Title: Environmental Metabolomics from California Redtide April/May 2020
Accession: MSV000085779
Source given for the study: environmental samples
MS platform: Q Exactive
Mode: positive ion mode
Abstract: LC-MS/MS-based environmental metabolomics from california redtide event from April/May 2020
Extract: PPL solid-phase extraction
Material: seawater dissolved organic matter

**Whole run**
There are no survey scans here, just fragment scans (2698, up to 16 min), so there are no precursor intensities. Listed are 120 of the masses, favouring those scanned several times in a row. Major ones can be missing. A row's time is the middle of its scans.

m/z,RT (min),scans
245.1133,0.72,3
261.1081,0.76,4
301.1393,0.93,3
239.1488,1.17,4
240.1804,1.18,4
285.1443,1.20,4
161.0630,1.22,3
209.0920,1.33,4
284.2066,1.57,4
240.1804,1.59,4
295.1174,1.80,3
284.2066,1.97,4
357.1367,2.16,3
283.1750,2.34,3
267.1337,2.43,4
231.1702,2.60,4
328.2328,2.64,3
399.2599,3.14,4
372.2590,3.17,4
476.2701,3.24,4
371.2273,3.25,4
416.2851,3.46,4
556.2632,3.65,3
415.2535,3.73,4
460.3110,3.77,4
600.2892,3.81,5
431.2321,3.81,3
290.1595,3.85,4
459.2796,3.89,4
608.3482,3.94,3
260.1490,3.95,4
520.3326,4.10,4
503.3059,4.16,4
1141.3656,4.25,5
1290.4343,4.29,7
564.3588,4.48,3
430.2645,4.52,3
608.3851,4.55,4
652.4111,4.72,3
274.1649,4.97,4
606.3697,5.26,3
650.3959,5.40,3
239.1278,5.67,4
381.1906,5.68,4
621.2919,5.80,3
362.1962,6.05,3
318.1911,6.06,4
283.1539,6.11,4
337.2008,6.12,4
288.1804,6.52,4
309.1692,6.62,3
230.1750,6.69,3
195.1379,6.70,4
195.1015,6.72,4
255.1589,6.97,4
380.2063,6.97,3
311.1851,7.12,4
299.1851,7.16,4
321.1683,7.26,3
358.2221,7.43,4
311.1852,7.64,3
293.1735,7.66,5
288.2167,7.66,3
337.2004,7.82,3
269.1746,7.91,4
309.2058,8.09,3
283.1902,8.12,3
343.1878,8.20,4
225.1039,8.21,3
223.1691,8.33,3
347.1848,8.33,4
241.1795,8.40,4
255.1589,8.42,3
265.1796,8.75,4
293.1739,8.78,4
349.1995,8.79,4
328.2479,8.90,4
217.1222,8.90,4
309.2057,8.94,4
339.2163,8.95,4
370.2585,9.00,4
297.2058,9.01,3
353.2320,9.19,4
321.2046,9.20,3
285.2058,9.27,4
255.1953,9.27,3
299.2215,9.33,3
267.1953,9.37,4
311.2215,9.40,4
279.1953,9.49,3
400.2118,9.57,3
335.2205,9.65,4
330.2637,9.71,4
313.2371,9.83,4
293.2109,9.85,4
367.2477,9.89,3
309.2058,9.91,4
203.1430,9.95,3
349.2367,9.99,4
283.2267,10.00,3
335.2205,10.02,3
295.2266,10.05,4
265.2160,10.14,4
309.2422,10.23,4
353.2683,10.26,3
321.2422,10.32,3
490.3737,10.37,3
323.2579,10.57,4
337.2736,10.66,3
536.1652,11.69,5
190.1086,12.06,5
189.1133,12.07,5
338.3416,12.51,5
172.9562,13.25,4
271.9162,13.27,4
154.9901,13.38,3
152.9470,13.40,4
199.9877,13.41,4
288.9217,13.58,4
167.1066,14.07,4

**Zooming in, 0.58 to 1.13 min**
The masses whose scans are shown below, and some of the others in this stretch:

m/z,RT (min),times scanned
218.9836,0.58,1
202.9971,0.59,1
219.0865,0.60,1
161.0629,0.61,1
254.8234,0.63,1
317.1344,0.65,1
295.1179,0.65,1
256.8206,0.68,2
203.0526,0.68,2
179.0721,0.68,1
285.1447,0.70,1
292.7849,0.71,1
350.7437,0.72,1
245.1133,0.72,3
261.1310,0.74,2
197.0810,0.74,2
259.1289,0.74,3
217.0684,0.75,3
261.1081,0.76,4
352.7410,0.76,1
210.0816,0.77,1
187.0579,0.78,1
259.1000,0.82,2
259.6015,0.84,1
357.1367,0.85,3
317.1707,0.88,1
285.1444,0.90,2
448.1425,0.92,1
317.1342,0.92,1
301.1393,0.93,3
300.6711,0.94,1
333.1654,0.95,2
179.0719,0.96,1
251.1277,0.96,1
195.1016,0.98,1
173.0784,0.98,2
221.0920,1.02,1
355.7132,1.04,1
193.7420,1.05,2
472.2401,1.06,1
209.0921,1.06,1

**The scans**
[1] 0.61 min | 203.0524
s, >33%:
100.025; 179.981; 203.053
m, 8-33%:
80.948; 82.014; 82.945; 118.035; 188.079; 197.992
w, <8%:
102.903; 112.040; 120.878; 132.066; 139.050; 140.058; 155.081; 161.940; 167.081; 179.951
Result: Ion formula probably C6H12NaO6+. A better scan would help confirm this.

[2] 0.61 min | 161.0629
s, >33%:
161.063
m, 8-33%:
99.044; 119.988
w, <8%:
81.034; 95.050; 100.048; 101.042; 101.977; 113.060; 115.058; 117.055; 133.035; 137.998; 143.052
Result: Ion formula probably C7H13O2S+. Another ion of the same compound would help confirm this.
Peaks:
  161.063 = C7H13O2S+ (precursor)
  143.052 = C7H11OS+ (H2O lost)
  115.058 = C6H11S+ (CH2O2 lost)
  113.060 = C6H9O2+ (CH4S lost)
  101.042 = C5H9S+ (C2H4O2 lost)
  99.044 = C5H7O2+ (C2H6S lost)
  95.050 = C6H7O+
  81.034 = C5H5O+

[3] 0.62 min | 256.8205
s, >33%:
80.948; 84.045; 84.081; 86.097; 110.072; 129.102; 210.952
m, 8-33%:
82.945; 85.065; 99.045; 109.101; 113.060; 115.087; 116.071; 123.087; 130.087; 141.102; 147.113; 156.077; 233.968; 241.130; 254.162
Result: Reads as inorganic or metal-containing ion. A better scan would help confirm this.

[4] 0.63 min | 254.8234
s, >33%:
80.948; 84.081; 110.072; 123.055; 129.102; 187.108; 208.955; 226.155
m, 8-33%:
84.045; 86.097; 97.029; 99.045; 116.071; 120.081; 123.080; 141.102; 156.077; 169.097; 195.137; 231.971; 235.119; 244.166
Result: Reads as inorganic or metal-containing ion. A better scan would help confirm this.

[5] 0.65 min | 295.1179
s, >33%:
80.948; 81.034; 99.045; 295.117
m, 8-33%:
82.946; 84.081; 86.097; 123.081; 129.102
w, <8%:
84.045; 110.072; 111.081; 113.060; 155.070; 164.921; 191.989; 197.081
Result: Fragments with one fitting formula: 155.070 C8H11O3+, 129.102 C6H13N2O+, 99.045 C5H7O2+, 84.081 C5H10N+.

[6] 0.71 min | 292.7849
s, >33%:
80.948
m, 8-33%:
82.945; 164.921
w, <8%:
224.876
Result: Reads as inorganic or metal-containing ion.

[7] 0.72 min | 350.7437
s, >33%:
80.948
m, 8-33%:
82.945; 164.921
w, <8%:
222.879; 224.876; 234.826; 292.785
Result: Reads as inorganic or metal-containing ion.

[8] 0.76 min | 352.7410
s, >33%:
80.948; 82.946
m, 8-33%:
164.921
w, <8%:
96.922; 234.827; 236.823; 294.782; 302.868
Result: Reads as inorganic or metal-containing ion.

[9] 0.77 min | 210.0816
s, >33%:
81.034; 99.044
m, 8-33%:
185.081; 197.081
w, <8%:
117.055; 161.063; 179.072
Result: Fragments with one fitting formula: 117.055 C5H9O3+.

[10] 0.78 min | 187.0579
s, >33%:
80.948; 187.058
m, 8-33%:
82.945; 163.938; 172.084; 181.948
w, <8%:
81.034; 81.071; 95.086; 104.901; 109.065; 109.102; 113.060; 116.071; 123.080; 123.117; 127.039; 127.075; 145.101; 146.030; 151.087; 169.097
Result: Ion formula probably C6H12NaO5+. This spectrum alone may not be enough to confirm it.

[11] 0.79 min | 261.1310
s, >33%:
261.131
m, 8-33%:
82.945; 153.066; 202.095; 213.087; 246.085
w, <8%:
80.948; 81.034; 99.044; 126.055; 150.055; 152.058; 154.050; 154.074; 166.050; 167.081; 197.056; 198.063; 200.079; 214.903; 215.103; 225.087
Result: The ion is C10H22NaO6+. Another ion of the same compound would help confirm this.

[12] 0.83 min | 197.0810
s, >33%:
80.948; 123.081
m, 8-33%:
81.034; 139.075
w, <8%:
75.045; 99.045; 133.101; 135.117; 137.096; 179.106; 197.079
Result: The ion is C10H13O4+. A better scan would help confirm this. Much of the strong signal is not assigned to this ion.

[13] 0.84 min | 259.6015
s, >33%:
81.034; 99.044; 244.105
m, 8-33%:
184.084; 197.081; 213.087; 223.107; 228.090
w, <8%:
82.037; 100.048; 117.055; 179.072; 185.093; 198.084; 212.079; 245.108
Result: No annotation.

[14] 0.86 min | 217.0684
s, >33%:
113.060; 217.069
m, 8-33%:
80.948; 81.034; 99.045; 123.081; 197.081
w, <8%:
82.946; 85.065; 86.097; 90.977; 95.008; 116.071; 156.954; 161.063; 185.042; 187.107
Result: Ion formula probably C7H14NaO6+. A better scan would help confirm this.
Peaks:
  217.069 = C7H14NaO6+ (precursor)
  113.060 = C6H9O2+
  99.045 = C5H7O2+
  85.065 = C5H9O+
  81.034 = C5H5O+

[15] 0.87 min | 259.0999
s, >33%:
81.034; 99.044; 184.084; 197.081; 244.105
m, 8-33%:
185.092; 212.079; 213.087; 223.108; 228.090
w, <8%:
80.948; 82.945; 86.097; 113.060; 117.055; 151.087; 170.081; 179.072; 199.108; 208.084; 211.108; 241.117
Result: Fragments with one fitting formula: 117.055 C5H9O3+, 99.044 C5H7O2+, 81.034 C5H5O+.

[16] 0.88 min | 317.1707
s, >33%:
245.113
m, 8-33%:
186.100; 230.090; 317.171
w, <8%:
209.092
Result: Ion C14H25N2O6+, likely [M+H]+ of C14H24N2O6; structure open. Likely class: Carboxylic acids and derivatives.
Peaks:
  317.171 = C14H25N2O6+ (precursor)
  245.113 = C10H17N2O5+ (C4H8O lost)

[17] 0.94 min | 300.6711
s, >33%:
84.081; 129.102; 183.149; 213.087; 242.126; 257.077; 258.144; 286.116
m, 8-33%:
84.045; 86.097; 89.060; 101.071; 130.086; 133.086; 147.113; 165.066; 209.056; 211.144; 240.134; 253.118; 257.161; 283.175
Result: Fragments with one fitting formula: 89.060 C4H9O2+, 86.097 C5H12N+, 84.081 C5H10N+, 84.045 C4H6NO+. Often a marker: 89.060 (polyethylene glycol unit), 86.097 (leucine or isoleucine immonium), 84.081 (lysine or pipecolate immonium); isomers are possible.

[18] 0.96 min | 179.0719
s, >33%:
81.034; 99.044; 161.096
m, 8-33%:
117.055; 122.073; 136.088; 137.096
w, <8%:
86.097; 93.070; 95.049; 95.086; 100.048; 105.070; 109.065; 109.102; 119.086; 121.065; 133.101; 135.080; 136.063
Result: Fragments with one fitting formula: 121.065 C8H9O+, 119.086 C9H11+, 117.055 C5H9O3+, 99.044 C5H7O2+, 81.034 C5H5O+.

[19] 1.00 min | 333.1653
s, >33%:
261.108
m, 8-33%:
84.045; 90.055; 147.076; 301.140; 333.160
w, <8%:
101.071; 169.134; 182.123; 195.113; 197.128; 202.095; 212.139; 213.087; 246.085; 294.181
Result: Ion formula probably C14H25N2O7+. Another ion of the same compound would help confirm this.
Peaks:
  301.140 = C13H21N2O6+ (CH4O lost)
  261.108 = C10H17N2O6+ (C4H8O lost)
  213.087 = C9H13N2O4+
  197.128 = C10H17N2O2+
  169.134 = C9H17N2O+
  147.076 = C5H11N2O3+
  101.071 = C4H9N2O+
  90.055 = C3H8NO2+
  84.045 = C4H6NO+

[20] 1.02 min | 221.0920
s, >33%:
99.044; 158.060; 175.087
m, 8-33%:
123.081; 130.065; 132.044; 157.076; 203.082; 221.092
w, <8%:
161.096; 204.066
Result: Tentatively Oxindolylalanine, NC(CC1C(=O)Nc2ccccc21)C(=O)O (C11H12N2O3, [M+H]+).
Peaks:
  221.092 = C11H13N2O3+ (precursor)
  203.082 = C11H11N2O2+ (H2O lost)
  175.087 = C10H11N2O+ (CH2O2 lost)
  158.060 = C10H8NO+ (CH5NO2 lost)
  157.076 = C10H9N2+ (CH2O2 + H2O lost)
  132.044 = C8H6NO+ (C3H7NO2 lost)
  130.065 = C9H8N+ (C2H5NO3 lost)
  99.044 = C5H7O2+
Structure candidates for C11H12N2O3 [M+H]+, most likely first:
  Oxindolylalanine, NC(CC1C(=O)Nc2ccccc21)C(=O)O (0.61)
  O=C(O)C1CC2c3ccccc3NOC2N1 (0.04)
  2-(3-amino-2-oxo-3,4-dihydro-1H-quinolin-4-yl)acetic acid, NC1C(=O)Nc2ccccc2C1CC(=O)O (0.04)
  O=C(O)C1CC2(O)c3ccccc3NC2N1 (0.03)
  other (0.28)

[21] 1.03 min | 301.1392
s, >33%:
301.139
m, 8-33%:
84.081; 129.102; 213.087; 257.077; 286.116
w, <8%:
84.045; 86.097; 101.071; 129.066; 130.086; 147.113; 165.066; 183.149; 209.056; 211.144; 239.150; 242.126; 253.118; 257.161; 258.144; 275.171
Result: Ion C13H21N2O6+, likely [M+H]+ of C13H20N2O6; structure open. A better scan would help confirm this.
Peaks:
  301.139 = C13H21N2O6+ (precursor)
  286.116 = C12H18N2O6+•
  257.077 = C10H13N2O6+ (C3H8 lost)
  253.118 = C12H17N2O4+ (CH4O2 lost)
  242.126 = C11H18N2O4+•
  213.087 = C9H13N2O4+ (C4H8O2 lost)
  211.144 = C11H19N2O2+ (C2H2O4 lost)
  183.149 = C10H19N2O+
  165.066 = C8H9N2O2+
  130.086 = C6H12NO2+
  129.102 = C6H13N2O+
  129.066 = C5H9N2O2+
  101.071 = C4H9N2O+
  86.097 = C5H12N+
  84.081 = C5H10N+
  84.045 = C4H6NO+

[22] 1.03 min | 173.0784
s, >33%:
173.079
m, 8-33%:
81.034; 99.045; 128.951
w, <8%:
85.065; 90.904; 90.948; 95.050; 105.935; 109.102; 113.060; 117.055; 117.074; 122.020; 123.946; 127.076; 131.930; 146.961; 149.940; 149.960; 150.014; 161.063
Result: Ion formula probably C6H14NaO4+. A better scan would help confirm this.
Peaks:
  173.079 = C6H14NaO4+ (precursor)
  117.055 = C5H9O3+
  113.060 = C6H9O2+
  99.045 = C5H7O2+
  95.050 = C6H7O+
  85.065 = C5H9O+
  81.034 = C5H5O+

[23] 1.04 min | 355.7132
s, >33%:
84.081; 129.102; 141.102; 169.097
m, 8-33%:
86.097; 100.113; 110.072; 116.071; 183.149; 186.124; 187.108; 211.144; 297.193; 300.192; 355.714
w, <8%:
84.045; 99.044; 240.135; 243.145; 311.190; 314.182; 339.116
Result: Fragments with one fitting formula: 141.102 C7H13N2O+, 129.102 C6H13N2O+, 116.071 C5H10NO2+, 110.072 C5H8N3+, 99.044 C5H7O2+, 86.097 C5H12N+, 84.081 C5H10N+, 84.045 C4H6NO+. Often a marker: 84.081 (lysine or pipecolate immonium); isomers are possible.

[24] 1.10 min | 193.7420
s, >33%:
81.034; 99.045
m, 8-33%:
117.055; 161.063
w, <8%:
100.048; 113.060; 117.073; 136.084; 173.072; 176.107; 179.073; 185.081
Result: Not annotated.

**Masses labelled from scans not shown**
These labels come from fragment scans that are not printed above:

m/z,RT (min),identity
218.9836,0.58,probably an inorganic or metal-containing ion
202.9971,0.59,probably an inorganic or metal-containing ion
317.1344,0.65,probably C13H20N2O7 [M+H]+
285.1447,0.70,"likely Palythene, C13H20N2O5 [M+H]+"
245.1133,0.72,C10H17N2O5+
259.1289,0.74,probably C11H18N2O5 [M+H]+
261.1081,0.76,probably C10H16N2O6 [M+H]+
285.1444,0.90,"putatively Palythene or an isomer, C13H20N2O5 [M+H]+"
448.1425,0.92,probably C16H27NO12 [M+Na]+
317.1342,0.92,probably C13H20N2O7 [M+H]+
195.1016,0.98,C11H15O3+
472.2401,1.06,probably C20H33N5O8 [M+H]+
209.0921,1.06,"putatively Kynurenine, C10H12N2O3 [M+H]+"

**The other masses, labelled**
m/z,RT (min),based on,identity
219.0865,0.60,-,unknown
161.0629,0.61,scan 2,tentatively C7H13O2S+
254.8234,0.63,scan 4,probably an inorganic or metal-containing ion
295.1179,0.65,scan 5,unknown
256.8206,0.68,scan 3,probably an inorganic or metal-containing ion
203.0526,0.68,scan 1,tentatively C6H12NaO6+
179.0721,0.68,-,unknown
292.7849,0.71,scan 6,probably an inorganic or metal-containing ion
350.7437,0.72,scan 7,probably an inorganic or metal-containing ion
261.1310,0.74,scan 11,probably C10H22NaO6+
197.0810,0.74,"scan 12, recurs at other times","probably C10H13O4+ (the spectrum may be mixed) (perhaps background, or a peak's tail)"
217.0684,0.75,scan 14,tentatively C7H14NaO6+
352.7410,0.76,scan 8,probably an inorganic or metal-containing ion
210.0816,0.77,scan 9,unknown
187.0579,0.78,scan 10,tentatively C6H12NaO5+
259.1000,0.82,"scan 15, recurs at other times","unknown (perhaps background, or a peak's tail)"
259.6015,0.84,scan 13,unknown
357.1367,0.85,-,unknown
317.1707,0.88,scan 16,probably C14H24N2O6 [M+H]+
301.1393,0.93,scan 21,probably C13H20N2O6 [M+H]+
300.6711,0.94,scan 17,unknown
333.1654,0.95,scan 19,tentatively C14H25N2O7+
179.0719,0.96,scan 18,unknown
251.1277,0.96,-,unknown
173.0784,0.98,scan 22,tentatively C6H14NaO4+
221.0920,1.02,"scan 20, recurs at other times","tentatively Oxindolylalanine, C11H12N2O3 [M+H]+ (perhaps background, or a peak's tail)"
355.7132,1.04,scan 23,unknown
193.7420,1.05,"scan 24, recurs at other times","unknown (perhaps background, or a peak's tail)"